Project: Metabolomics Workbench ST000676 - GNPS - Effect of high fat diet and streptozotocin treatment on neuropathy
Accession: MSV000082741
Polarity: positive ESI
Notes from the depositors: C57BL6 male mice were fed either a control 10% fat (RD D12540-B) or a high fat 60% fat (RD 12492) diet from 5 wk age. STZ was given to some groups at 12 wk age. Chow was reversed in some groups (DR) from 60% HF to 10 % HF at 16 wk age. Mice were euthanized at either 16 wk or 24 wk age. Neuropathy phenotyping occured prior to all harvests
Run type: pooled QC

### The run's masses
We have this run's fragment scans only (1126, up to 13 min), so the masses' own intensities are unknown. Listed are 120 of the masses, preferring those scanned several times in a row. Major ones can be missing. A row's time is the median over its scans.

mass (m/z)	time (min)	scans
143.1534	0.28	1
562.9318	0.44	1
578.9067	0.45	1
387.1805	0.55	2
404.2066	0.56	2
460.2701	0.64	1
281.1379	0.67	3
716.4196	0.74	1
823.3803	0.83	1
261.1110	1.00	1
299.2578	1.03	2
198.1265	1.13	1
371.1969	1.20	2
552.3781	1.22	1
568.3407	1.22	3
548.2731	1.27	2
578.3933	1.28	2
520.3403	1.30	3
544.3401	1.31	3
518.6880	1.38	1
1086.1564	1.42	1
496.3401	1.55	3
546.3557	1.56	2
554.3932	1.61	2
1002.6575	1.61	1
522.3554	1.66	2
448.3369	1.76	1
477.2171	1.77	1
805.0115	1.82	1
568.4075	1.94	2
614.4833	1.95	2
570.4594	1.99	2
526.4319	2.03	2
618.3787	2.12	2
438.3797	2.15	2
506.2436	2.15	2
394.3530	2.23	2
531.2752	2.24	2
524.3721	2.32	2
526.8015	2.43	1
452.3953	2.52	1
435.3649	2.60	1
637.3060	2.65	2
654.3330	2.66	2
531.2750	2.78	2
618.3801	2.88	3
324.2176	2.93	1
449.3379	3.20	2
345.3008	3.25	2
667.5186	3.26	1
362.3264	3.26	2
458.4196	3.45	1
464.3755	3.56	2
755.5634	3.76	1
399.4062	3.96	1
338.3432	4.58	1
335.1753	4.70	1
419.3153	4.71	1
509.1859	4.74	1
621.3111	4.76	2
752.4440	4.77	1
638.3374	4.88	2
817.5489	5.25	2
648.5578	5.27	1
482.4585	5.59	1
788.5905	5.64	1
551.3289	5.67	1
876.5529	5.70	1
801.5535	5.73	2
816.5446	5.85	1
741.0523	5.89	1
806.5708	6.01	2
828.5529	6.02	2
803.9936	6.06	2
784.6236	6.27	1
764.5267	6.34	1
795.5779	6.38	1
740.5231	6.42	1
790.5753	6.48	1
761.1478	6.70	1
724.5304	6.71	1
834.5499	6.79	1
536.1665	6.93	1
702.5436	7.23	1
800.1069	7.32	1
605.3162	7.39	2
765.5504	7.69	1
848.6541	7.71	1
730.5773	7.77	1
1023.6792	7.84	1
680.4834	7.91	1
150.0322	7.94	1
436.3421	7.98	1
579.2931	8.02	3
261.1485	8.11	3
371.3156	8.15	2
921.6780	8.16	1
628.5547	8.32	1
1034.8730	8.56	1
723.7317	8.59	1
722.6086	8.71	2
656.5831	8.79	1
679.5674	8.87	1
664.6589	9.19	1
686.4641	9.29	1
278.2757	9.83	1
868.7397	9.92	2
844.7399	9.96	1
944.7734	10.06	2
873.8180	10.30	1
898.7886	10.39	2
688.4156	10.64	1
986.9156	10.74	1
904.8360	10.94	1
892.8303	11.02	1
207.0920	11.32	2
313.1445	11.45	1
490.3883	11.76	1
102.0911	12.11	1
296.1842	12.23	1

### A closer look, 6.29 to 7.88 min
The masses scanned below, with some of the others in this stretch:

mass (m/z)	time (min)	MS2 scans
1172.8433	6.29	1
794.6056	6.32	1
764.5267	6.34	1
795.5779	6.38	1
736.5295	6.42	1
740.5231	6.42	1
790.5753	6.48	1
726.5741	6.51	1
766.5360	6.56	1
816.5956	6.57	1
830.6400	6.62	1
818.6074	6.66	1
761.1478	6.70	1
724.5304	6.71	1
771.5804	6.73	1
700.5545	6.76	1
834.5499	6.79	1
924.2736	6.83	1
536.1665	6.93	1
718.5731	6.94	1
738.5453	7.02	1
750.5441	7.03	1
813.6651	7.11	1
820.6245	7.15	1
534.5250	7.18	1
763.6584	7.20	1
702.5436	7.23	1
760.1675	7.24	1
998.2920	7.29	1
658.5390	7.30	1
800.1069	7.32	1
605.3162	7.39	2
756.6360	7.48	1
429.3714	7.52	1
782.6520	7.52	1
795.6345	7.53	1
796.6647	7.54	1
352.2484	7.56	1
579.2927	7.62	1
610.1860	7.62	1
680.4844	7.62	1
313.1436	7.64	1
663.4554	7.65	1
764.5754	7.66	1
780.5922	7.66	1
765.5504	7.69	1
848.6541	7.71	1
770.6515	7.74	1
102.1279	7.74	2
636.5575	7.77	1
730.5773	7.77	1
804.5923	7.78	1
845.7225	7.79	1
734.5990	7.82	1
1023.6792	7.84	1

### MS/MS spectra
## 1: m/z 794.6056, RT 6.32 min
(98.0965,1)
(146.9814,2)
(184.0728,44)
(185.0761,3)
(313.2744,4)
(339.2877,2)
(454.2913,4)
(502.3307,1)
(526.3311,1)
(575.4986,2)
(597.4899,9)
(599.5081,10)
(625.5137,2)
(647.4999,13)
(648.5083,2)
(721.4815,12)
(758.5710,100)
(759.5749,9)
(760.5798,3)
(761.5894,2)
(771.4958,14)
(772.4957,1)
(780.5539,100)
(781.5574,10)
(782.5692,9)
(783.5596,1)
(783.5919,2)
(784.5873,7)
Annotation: Ion formula probably C46H85NO7P+.

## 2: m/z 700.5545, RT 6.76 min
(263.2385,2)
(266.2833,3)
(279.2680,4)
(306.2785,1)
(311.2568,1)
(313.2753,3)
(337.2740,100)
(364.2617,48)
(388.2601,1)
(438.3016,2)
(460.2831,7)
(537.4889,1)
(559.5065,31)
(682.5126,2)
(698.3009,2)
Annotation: Tentative formulas, best first: C43H74NO6+ 0.32.

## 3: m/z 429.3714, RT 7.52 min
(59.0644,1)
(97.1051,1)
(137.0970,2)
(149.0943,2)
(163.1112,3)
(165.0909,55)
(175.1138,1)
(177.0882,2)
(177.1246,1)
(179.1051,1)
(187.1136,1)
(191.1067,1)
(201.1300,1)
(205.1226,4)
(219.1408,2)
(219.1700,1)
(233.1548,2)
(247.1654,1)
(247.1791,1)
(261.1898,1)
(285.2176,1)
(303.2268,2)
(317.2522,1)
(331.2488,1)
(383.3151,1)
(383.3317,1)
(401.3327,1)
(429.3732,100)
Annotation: Likely formula C29H48O2 ([M+H]+, ion C29H49O2+).
Possible structures for C29H48O2 [M+H]+ (probability): Cc1c(C)c2c(c(C)c1O)CCC(C)(C=CCC(C)CCCC(C)CCCC(C)C)O2: 19%; Cc1c(C)c2c(c(C)c1O)CCC(C)(CCCC(C)CCCC(C)CCC1CC1C)O2: 5%; C=C(C)C(CCC(C)CCCC(C)C)CCC1(C)CCc2c(C)c(O)c(C)c(C)c2O1: 4%; CCCCCCCCCCCCCC=CCC1(C)CCc2c(C)c(O)c(C)c(C)c2O1: 3%; something else: 69%
Peaks: 429.3732: C29H49O2+ precursor; 205.1226: C13H17O2+; 165.0909: C10H13O2+; 163.1112: C11H15O+; 137.0970: C9H13O+

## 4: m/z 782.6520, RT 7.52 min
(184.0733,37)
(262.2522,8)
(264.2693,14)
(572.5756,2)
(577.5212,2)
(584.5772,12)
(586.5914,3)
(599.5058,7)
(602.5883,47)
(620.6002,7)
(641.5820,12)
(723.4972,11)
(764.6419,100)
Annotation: Mass differences fit H2O to 764.6419, C6H12O6 to 602.5883.

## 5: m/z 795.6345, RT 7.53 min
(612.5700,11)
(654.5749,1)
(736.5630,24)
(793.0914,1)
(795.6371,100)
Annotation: Likely formula C44H89N2O6P ([M+Na]+, ion C44H89N2NaO6P+).
Peaks: 795.6371: C44H89N2NaO6P+ precursor; 736.5630: C41H80NNaO6P+

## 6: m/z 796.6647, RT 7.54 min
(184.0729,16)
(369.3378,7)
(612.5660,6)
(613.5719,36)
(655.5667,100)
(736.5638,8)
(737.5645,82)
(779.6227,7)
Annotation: Ion formula probably C47H90NO8+. A better scan would help confirm this.

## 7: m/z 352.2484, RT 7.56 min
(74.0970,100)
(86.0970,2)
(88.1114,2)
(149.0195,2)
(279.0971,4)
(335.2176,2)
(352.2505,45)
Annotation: Composition C20H34NO4+; not identified further.
Peaks: 352.2505: C20H34NO4+ precursor; 74.0970: C4H12N+

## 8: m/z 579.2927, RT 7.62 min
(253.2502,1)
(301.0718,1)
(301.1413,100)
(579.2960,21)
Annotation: Ion formula probably C32H44NaO8+. A better scan would help confirm this.

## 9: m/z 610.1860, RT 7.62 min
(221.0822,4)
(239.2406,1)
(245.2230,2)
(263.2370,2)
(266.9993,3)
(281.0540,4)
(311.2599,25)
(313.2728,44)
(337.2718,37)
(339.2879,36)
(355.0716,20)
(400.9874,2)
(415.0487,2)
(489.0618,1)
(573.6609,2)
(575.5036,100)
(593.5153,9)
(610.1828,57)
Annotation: Likely siloxane background ion. A better scan would help confirm this.

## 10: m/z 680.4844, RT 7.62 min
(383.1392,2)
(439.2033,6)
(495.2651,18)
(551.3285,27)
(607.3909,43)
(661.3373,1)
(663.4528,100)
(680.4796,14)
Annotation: Tentatively Tris(2,4-di-tert-butylphenyl)phosphate, CC(C)(C)c1ccc(OP(=O)(Oc2ccc(C(C)(C)C)cc2C(C)(C)C)Oc2ccc(C(C)(C)C)cc2C(C)(C)C)c(C(C)(C)C)c1 (C42H63O4P, [M+NH4]+).
Possible structures for C42H63O4P [M+NH4]+ (probability): Tris(2,4-di-tert-butylphenyl)phosphate, CC(C)(C)c1ccc(OP(=O)(Oc2ccc(C(C)(C)C)cc2C(C)(C)C)Oc2ccc(C(C)(C)C)cc2C(C)(C)C)c(C(C)(C)C)c1: 61%; tris(3,5-ditert-butylphenyl) phosphate, CC(C)(C)c1cc(OP(=O)(Oc2cc(C(C)(C)C)cc(C(C)(C)C)c2)Oc2cc(C(C)(C)C)cc(C(C)(C)C)c2)cc(C(C)(C)C)c1: 4%; something else: 35%
Peaks: 680.4796: C42H67NO4P+ precursor; 663.4528: C42H64O4P+; 607.3909: C38H56O4P+; 551.3285: C34H48O4P+; 495.2651: C30H40O4P+; 439.2033: C26H32O4P+

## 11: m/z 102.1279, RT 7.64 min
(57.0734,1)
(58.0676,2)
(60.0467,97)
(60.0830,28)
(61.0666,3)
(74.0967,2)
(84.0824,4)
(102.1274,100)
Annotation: Ion formula probably C6H16N+.

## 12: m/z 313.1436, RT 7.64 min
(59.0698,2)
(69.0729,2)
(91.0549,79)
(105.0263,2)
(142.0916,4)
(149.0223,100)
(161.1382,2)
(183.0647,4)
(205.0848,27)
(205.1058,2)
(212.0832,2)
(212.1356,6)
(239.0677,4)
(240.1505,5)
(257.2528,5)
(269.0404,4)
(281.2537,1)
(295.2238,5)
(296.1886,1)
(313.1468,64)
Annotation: Tentative formulas, best first: C19H21O4+ 0.91. The first would be C19H20O4 as [M+H]+. If C19H21O4+: assigned product ions: 205.0848 C12H13O3+, 149.0223 C8H5O3+, 91.0549 C7H7+.

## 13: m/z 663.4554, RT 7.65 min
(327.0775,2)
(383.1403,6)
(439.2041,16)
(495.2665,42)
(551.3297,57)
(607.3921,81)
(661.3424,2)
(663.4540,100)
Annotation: Appears at about the same time as scan 10, and the two masses fit one molecule, C42H63O4P, as [M+NH4]+ there and [M+H]+ here. Neutral formula C42H63O4P ([M+H]+); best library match Tris(2,4-di-tert-butylphenyl)phosphate, SMILES CC(C)(C)c1ccc(OP(=O)(Oc2ccc(C(C)(C)C)cc2C(C)(C)C)Oc2ccc(C(C)(C)C)cc2C(C)(C)C)c(C(C)(C)C)c1.
Peaks: 663.4540: C42H64O4P+ precursor; 607.3921: C38H56O4P+; 551.3297: C34H48O4P+; 495.2665: C30H40O4P+; 439.2041: C26H32O4P+; 383.1403: C22H24O4P+

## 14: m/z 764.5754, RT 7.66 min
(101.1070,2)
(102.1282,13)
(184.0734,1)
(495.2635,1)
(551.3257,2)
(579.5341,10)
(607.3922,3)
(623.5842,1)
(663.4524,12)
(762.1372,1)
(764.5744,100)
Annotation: By mass alone: 102.1282 C6H16N+, 101.1070 C5H13N2+.

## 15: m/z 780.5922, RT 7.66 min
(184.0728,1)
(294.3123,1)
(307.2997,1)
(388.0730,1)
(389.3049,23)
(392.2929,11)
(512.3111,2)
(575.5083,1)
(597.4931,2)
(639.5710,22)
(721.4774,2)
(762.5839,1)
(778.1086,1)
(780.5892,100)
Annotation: Tentatively the lipid PE O-40:5 (C45H82NO7P, [M+H]+).
Peaks: 780.5892: C45H83NO7P+ precursor; 639.5710: C43H75O3+; 512.3111: C27H47NO6P+; 389.3049: C25H41O3+; 307.2997: C21H39O+

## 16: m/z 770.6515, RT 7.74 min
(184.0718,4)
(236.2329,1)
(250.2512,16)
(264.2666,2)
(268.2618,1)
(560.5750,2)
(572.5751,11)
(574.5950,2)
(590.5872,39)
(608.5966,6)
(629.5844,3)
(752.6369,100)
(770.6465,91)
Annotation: Likely formula C45H87NO8 ([M+H]+, ion C45H88NO8+).
Peaks: 770.6465: C45H88NO8+ precursor; 752.6369: C45H86NO7+; 608.5966: C39H78NO3+; 590.5872: C39H76NO2+; 572.5751: C39H74NO+; 250.2512: C17H32N+

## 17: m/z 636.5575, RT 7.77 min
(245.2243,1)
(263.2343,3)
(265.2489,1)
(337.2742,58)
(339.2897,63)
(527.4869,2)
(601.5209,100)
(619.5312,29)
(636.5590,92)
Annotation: The fragments point to diacylglycerol: DG 18:1_18:2, C39H70O5, [M+NH4]+.
Peaks: 636.5590: C39H74NO5+ precursor; 619.5312: C39H71O5+; 601.5209: C39H69O4+; 339.2897: C21H39O3+; 337.2742: C21H37O3+

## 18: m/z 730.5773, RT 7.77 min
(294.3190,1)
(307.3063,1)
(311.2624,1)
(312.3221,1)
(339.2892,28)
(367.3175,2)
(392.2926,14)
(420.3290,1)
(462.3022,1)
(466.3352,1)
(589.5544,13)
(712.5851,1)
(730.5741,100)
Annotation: Likely formula C41H80NO7P ([M+H]+, ion C41H81NO7P+).
Peaks: 730.5741: C41H81NO7P+ precursor; 589.5544: C39H73O3+; 367.3175: C23H43O3+; 339.2892: C21H39O3+

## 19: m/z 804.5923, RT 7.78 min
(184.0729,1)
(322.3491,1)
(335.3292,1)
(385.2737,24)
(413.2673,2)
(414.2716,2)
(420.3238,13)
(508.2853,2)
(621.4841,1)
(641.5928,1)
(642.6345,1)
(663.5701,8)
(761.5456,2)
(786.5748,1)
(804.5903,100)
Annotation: Likely the lipid PE O-42:7 (C47H82NO7P, [M+H]+).
Peaks: 804.5903: C47H83NO7P+ precursor; 786.5748: C47H81NO6P+; 761.5456: C45H78O7P+; 663.5701: C45H75O3+; 385.2737: C25H37O3+; 335.3292: C23H43O+

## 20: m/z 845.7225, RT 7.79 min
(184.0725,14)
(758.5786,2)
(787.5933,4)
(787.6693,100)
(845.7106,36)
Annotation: Likely the lipid HexCer 42:1;O3 (C48H93NO9, [M+NH4]+). A better scan would help confirm this.
Peaks: 845.7106: C48H97N2O9+ precursor; 787.6693: C46H91O9+

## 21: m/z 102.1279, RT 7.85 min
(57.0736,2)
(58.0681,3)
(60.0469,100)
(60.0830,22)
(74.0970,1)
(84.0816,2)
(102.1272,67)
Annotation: Ion formula probably C6H16N+. Some main peaks are unassigned, so the spectrum may be mixed.

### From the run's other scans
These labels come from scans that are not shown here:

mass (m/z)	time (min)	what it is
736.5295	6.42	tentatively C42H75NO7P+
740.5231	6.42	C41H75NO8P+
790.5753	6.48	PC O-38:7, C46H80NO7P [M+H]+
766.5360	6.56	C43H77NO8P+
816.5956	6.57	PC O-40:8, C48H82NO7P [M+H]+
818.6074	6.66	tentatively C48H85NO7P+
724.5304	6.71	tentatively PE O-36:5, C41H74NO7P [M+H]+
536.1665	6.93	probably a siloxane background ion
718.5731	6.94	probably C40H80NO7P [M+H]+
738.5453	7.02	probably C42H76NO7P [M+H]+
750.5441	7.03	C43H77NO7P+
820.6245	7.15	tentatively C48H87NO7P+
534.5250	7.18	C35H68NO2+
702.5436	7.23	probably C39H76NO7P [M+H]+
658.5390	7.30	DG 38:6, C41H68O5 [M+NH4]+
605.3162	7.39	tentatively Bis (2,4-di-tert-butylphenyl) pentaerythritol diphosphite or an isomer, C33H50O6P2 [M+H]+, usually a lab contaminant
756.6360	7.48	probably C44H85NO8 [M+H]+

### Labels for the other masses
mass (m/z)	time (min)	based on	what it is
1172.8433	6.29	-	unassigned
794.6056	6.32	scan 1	tentatively C46H85NO7P+
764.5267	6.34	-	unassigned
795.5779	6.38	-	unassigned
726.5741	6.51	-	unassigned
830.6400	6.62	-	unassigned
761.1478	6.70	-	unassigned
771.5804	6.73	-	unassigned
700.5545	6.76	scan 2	unassigned
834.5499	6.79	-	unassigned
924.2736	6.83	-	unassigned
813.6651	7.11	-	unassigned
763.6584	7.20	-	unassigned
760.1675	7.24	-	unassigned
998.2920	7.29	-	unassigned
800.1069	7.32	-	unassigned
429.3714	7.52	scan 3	probably C29H48O2 [M+H]+
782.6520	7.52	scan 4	unassigned
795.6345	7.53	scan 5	probably C44H89N2O6P [M+Na]+
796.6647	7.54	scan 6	tentatively C47H90NO8+
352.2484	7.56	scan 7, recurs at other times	C20H34NO4+ (perhaps background, or a peak's tail)
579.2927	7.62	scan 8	tentatively C32H44NaO8+
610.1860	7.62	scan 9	probably a siloxane background ion
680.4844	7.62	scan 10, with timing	probably [M+NH4]+ of the molecule that gives 663.4554 (putatively Tris(2,4-di-tert-butylphenyl)phosphate), usually a lab contaminant
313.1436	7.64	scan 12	unassigned
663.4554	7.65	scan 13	putatively Tris(2,4-di-tert-butylphenyl)phosphate, C42H63O4P [M+H]+, usually a lab contaminant
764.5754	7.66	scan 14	unassigned
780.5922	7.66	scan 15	tentatively PE O-40:5, C45H82NO7P [M+H]+
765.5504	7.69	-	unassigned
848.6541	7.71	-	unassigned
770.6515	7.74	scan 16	probably C45H87NO8 [M+H]+
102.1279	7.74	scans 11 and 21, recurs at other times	tentatively C6H16N+ (perhaps background, or a peak's tail)
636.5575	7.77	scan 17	DG 18:1_18:2, C39H70O5 [M+NH4]+
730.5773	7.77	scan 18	probably C41H80NO7P [M+H]+
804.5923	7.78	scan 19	likely PE O-42:7, C47H82NO7P [M+H]+
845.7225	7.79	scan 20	likely HexCer 42:1;O3, C48H93NO9 [M+NH4]+
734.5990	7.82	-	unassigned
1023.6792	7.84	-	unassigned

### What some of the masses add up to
- At 7.65 min, 2 masses probably come from one molecule, putatively Tris(2,4-di-tert-butylphenyl)phosphate (C42H63O4P), usually a lab contaminant: 663.4554 [M+H]+ and 680.4844 [M+NH4]+.